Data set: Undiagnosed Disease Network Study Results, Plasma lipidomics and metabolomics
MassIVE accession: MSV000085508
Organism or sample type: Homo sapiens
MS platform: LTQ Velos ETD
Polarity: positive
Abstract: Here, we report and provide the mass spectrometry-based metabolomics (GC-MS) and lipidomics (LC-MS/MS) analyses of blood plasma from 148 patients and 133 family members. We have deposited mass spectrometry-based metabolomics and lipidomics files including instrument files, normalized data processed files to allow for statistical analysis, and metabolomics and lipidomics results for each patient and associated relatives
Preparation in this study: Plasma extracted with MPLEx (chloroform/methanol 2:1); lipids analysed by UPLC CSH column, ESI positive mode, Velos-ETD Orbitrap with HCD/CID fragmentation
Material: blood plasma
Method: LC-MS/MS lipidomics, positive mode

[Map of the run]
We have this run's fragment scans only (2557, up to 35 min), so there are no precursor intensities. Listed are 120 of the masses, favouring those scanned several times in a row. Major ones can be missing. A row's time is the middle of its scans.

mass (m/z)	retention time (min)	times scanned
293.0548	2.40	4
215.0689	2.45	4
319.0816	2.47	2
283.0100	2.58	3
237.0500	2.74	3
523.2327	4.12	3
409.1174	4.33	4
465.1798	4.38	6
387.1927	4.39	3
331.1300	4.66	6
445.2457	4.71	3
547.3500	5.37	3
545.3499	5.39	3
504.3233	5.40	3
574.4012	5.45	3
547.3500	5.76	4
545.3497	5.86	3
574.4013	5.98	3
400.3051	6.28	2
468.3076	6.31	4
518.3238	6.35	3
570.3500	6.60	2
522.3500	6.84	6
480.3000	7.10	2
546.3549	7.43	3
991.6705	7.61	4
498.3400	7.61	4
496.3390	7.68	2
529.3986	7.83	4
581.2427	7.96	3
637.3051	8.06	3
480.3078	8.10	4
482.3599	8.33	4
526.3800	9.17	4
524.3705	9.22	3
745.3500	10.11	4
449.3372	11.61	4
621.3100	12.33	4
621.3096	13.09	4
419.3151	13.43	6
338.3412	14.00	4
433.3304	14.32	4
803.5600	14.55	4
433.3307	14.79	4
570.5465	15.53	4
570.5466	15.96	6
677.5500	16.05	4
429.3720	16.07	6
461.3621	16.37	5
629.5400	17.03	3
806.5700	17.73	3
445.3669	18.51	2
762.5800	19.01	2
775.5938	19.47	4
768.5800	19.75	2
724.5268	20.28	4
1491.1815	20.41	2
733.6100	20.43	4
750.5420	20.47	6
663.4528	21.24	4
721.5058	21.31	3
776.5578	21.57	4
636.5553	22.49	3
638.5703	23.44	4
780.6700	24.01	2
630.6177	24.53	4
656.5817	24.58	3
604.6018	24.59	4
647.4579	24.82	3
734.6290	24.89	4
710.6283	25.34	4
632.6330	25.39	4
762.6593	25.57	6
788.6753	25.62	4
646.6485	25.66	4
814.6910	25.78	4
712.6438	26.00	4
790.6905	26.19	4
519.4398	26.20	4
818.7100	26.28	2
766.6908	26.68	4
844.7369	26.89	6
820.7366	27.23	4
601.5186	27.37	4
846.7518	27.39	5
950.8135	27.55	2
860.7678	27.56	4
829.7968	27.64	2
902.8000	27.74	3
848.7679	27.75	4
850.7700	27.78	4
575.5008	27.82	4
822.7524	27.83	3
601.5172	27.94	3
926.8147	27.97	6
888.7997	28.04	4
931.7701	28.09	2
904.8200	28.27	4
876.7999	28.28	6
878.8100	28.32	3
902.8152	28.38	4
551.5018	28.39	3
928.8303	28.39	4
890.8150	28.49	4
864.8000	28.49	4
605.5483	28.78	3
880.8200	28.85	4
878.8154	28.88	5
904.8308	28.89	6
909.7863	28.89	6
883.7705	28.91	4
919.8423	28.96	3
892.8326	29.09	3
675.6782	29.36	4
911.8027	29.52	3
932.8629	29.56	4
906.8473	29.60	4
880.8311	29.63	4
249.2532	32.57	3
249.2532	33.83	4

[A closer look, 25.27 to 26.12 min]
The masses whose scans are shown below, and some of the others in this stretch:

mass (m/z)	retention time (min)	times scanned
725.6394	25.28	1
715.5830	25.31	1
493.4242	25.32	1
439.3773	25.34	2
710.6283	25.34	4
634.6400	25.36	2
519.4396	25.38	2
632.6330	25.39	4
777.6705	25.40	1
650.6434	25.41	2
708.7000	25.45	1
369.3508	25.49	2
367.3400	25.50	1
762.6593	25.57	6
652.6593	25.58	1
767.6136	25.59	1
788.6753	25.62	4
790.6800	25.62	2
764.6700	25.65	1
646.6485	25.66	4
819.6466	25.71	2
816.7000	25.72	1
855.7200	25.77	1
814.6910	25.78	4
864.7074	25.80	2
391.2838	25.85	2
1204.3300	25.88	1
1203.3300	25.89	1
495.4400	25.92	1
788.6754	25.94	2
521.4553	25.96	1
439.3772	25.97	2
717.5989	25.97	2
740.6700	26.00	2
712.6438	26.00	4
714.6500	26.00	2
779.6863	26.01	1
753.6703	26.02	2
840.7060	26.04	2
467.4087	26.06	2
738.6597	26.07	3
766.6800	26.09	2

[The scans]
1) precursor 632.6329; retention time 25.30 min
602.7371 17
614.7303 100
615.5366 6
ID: Best ion formula, uncertain: C42H82NO2+. A better scan would help confirm this. Some main peaks are unassigned, so the spectrum may be mixed.

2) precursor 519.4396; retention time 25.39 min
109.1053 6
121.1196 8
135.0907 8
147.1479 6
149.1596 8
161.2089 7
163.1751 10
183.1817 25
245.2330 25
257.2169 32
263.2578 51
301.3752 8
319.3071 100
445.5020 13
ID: Best ion formula, uncertain: C33H59O4+. A better scan would help confirm this.

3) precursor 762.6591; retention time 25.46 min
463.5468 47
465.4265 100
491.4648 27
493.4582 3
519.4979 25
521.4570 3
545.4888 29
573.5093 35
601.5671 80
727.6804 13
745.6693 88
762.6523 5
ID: The ion is C47H88NO6+. A better scan would help confirm this.

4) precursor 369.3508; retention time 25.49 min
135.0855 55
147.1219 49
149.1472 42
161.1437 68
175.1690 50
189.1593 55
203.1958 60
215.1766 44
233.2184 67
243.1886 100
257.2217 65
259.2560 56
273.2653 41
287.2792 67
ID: Best ion formula, uncertain: C27H45+. A better scan would help confirm this. Some main peaks are unassigned, so the spectrum may be mixed.

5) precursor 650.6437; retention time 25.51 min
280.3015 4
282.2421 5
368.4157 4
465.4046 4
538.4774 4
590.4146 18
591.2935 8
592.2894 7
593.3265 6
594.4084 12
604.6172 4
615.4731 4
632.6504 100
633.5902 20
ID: The ion is C42H84NO3+. A better scan would help confirm this.

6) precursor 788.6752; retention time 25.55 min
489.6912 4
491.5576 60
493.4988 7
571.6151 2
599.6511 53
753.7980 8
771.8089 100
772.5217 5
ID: Best ion formula, uncertain: C49H90NO6+.

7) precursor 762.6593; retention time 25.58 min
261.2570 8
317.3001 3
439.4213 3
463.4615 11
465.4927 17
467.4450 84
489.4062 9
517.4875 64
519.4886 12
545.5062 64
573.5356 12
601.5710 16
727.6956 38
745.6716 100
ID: The ion is C47H88NO6+. A better scan would help confirm this.

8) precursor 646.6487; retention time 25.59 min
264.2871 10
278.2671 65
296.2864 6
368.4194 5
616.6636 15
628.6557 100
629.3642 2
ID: Best ion formula, uncertain: C43H84NO2+. A better scan would help confirm this. Some main peaks are unassigned, so the spectrum may be mixed.

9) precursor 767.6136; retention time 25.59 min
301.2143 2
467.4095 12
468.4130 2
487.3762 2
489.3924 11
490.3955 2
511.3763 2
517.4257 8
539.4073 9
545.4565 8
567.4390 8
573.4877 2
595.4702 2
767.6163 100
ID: C47H84NaO6+; most likely C47H84O6 as [M+Na]+. No structure assigned. Confidence 0.99. Class: Glycerolipids.
Fragment ions: 301.2143 = C18H30NaO2+ | 467.4095 = C29H55O4+ | 511.3763 = C31H52NaO4+ | 517.4257 = C33H57O4+ | 539.4073 = C33H56NaO4+ | 545.4565 = C35H61O4+ | 567.4390 = C35H60NaO4+ | 573.4877 = C37H65O4+ | 595.4702 = C37H64NaO4+ | 767.6163 = C47H84NaO6+ precursor

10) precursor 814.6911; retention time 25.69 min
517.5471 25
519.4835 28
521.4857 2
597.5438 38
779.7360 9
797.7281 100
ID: The ion is C51H92NO6+. A better scan would help confirm this. Some main peaks are unassigned, so the spectrum may be mixed.

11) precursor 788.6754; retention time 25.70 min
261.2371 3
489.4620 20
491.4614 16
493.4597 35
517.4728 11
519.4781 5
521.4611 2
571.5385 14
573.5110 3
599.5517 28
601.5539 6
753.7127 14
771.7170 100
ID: The ion is C49H90NO6+. A better scan would help confirm this. Some main peaks are unassigned, so the spectrum may be mixed.

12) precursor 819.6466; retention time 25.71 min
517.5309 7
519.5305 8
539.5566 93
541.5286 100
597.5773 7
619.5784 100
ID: C51H88NaO6+; most likely C51H88O6 as [M+Na]+. No structure assigned. Confidence 0.87. Class: Glycerolipids. A better scan would help confirm this.
Fragment ions: 517.5309 = C34H70NaO+ | 539.5566 = C39H71+ | 619.5784 = C42H76NaO+

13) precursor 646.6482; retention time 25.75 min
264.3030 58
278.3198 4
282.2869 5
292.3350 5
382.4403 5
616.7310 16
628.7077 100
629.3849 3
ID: The ion is C43H84NO2+. A better scan would help confirm this. Some main peaks are unassigned, so the spectrum may be mixed.

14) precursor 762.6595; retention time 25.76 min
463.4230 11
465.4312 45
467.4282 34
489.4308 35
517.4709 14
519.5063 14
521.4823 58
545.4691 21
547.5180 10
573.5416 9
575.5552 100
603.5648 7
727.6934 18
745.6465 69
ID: Appears at about the same time as scan 9, and the two masses fit one molecule, C47H84O6, as [M+Na]+ there and [M+NH4]+ here. That would make the ion C47H88NO6+.

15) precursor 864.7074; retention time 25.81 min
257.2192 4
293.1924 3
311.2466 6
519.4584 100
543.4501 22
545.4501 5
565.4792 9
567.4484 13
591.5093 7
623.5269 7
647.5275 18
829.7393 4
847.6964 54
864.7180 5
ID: Best ion formula, uncertain: C55H94NO6+.

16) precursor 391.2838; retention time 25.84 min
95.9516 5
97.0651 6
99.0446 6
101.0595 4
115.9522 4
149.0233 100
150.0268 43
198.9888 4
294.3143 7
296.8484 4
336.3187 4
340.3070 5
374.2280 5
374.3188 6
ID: C24H39O4+; most likely C24H38O4 as [M+H]+. No structure assigned. Confidence 0.81. Class: Benzene and substituted derivatives.
Fragment ions: 97.0651 = C6H9O+ | 99.0446 = C5H7O2+ | 101.0595 = C5H9O2+ | 149.0233 = C8H5O3+
Ranked candidates for C24H38O4 [M+H]+: Dioctyl Phthalate, CCCCCCCCOC(=O)c1ccccc1C(=O)OCCCCCCCC: 0.05 | Diisooctyl phthalate, CC(C)CCCCCOC(=O)c1ccccc1C(=O)OCCCCCC(C)C: 0.05 | Di-n-2-propylpentylphthalate, CCCC(CCC)COC(=O)c1ccccc1C(=O)OCC(CCC)CCC: 0.04 | something else: 0.86

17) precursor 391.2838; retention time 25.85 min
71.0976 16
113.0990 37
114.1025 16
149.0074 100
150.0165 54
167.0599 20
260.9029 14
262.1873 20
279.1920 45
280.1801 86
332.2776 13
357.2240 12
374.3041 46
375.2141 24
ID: The ion is C24H39O4+. A better scan would help confirm this. Some main peaks are unassigned, so the spectrum may be mixed.

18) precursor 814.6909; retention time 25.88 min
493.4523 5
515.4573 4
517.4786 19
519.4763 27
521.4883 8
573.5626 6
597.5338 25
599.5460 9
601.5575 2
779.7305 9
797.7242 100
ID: Appears at about the same time as scan 12, and the two masses fit one molecule, C51H88O6, as [M+Na]+ there and [M+NH4]+ here. That would make the ion C51H92NO6+.

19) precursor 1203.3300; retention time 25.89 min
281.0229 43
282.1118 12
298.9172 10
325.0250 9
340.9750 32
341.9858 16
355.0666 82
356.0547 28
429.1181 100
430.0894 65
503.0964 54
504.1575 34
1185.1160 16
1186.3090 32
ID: Reads as siloxane background ion. A better scan would help confirm this. Confidence 0.93.

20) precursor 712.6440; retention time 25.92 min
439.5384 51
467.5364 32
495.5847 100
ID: Best ion formula, uncertain: C43H86NO6+.

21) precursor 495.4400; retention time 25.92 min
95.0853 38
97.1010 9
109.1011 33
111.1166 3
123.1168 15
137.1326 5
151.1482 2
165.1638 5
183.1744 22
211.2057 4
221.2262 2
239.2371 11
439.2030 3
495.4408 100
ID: The ion is C31H59O4+. Confidence 0.98. Class: Glycerolipids.
Fragment ions: 95.0853 = C7H11+ | 97.1010 = C7H13+ | 109.1011 = C8H13+ | 111.1166 = C8H15+ | 123.1168 = C9H15+ | 137.1326 = C10H17+ | 151.1482 = C11H19+ | 165.1638 = C12H21+ | 183.1744 = C12H23O+ | 211.2057 = C14H27O+ | 221.2262 = C16H29+ | 239.2371 = C16H31O+ | 495.4408 = C31H59O4+ precursor

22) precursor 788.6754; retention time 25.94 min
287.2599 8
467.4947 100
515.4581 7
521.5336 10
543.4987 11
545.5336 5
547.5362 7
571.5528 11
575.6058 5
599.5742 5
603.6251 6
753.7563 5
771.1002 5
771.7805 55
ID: Best ion formula, uncertain: C49H90NO6+. A better scan would help confirm this.

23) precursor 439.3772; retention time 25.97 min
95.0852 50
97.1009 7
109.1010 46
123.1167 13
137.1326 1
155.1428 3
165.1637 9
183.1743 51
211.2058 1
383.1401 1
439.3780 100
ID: Best ion formula, uncertain: C27H51O4+. Confidence 0.80. Class: Glycerolipids.
Fragment ions: 95.0852 = C7H11+ | 97.1009 = C7H13+ | 109.1010 = C8H13+ | 123.1167 = C9H15+ | 155.1428 = C10H19O+ | 165.1637 = C12H21+ | 183.1743 = C12H23O+ | 439.3780 = C27H51O4+ precursor

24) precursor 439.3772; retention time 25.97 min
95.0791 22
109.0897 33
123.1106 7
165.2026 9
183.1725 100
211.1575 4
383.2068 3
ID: Best ion formula, uncertain: C27H51O4+. A better scan would help confirm this.

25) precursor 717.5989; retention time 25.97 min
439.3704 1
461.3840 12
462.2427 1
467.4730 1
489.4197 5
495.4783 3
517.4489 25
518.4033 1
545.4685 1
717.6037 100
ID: The ion is C43H82NaO6+. A better scan would help confirm this.

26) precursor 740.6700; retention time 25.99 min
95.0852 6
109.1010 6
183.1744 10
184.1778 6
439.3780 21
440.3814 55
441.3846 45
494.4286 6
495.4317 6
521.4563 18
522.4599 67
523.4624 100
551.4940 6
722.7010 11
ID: Fragments with one fitting formula: 109.1010 C8H13+, 95.0852 C7H11+.

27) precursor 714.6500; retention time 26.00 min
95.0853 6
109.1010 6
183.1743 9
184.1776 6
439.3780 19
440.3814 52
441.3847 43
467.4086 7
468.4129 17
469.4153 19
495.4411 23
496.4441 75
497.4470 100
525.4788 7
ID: Best ion formula, uncertain: C43H86NO6+. What was isolated is the M+2 isotope of that ion.

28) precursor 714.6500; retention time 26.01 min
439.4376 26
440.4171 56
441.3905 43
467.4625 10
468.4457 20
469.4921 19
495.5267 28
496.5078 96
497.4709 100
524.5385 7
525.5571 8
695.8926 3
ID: Best ion formula, uncertain: C43H86NO6+. What was isolated is the M+2 isotope of that ion.

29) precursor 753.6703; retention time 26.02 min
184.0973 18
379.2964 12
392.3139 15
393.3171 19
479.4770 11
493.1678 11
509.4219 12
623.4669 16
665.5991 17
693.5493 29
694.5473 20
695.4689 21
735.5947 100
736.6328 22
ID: Best ion formula, uncertain: C45H89N2O6+. Another ion of the same compound would help confirm this.

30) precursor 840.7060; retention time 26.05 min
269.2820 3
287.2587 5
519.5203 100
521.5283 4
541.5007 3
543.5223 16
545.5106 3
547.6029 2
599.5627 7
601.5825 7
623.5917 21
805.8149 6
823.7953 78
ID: Best ion formula, uncertain: C53H94NO6+. A better scan would help confirm this.

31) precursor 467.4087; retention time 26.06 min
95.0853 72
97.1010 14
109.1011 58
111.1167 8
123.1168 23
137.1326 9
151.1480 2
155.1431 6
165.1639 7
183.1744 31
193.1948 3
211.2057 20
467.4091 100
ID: Best ion formula, uncertain: C29H55O4+. Confidence 0.66. Class: Glycerolipids.
Fragment ions: 95.0853 = C7H11+ | 97.1010 = C7H13+ | 109.1011 = C8H13+ | 111.1167 = C8H15+ | 123.1168 = C9H15+ | 137.1326 = C10H17+ | 155.1431 = C10H19O+ | 165.1639 = C12H21+ | 183.1744 = C12H23O+ | 193.1948 = C14H25+ | 211.2057 = C14H27O+ | 467.4091 = C29H55O4+ precursor

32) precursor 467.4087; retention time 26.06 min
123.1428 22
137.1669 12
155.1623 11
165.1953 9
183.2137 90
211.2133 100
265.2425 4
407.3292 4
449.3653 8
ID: Best ion formula, uncertain: C29H55O4+. A better scan would help confirm this.

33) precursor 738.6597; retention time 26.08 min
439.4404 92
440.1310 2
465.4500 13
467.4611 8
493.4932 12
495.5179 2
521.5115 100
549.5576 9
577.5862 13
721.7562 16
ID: The ion is C45H88NO6+. A better scan would help confirm this.

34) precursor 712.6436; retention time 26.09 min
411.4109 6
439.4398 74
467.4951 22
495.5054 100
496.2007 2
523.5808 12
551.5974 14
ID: The ion is C43H86NO6+. A better scan would help confirm this.

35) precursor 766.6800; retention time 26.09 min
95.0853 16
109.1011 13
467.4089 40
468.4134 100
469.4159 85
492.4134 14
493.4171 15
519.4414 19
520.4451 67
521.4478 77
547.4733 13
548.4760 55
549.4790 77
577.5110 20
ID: The ion is C47H90NO6+. What was isolated is the M+2 isotope of that ion.

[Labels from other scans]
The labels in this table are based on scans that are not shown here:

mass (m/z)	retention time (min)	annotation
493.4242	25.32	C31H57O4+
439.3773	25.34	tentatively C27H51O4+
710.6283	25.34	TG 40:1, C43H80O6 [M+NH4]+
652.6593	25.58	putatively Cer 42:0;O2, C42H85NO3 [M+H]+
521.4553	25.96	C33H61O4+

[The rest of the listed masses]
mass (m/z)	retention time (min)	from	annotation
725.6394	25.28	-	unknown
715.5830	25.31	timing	probably [M+Na]+ of the molecule that gives 710.6283 (TG 40:1)
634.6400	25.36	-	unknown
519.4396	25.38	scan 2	tentatively C33H59O4+
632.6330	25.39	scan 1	tentatively C42H82NO2+ (the spectrum may be mixed)
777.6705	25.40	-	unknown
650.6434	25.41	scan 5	probably C42H84NO3+
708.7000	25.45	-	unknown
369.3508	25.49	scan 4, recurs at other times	tentatively C27H45+ (the spectrum may be mixed) (perhaps background, or a peak's tail)
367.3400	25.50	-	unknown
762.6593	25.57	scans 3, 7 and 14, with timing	probably [M+NH4]+ of the molecule that gives 767.6136 (C47H84O6)
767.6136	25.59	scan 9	probably C47H84O6 [M+Na]+
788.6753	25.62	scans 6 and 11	tentatively C49H90NO6+
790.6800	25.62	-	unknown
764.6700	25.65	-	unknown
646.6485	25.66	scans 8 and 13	tentatively C43H84NO2+ (the spectrum may be mixed)
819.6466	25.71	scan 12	probably C51H88O6 [M+Na]+
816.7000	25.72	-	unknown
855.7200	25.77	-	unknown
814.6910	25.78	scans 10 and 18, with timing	probably [M+NH4]+ of the molecule that gives 819.6466 (C51H88O6)
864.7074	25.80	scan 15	tentatively C55H94NO6+
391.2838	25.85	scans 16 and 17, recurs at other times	probably C24H38O4 [M+H]+ (perhaps background, or a peak's tail)
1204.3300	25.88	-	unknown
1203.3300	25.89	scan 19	probably a siloxane background ion
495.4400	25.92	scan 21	C31H59O4+
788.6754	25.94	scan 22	tentatively C49H90NO6+
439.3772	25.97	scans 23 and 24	tentatively C27H51O4+
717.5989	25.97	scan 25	probably C43H82NaO6+
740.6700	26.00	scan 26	unknown
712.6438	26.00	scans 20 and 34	tentatively C43H86NO6+
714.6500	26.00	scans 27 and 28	perhaps an isotope peak of C43H86NO6+
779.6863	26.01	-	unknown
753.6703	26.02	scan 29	tentatively C45H89N2O6+
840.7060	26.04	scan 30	tentatively C53H94NO6+
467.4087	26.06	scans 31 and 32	tentatively C29H55O4+
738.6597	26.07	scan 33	probably C45H88NO6+
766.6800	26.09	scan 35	perhaps an isotope peak of C47H90NO6+

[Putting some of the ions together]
- At 25.34 min, 2 masses probably come from one molecule, TG 40:1 (C43H80O6): 710.6283 [M+NH4]+ and 715.5830 [M+Na]+.
- At 25.59 min, 2 masses probably come from one molecule, C47H84O6: 767.6136 [M+Na]+ and 762.6593 [M+NH4]+.
- At 25.71 min, 2 masses probably come from one molecule, C51H88O6: 819.6466 [M+Na]+ and 814.6910 [M+NH4]+.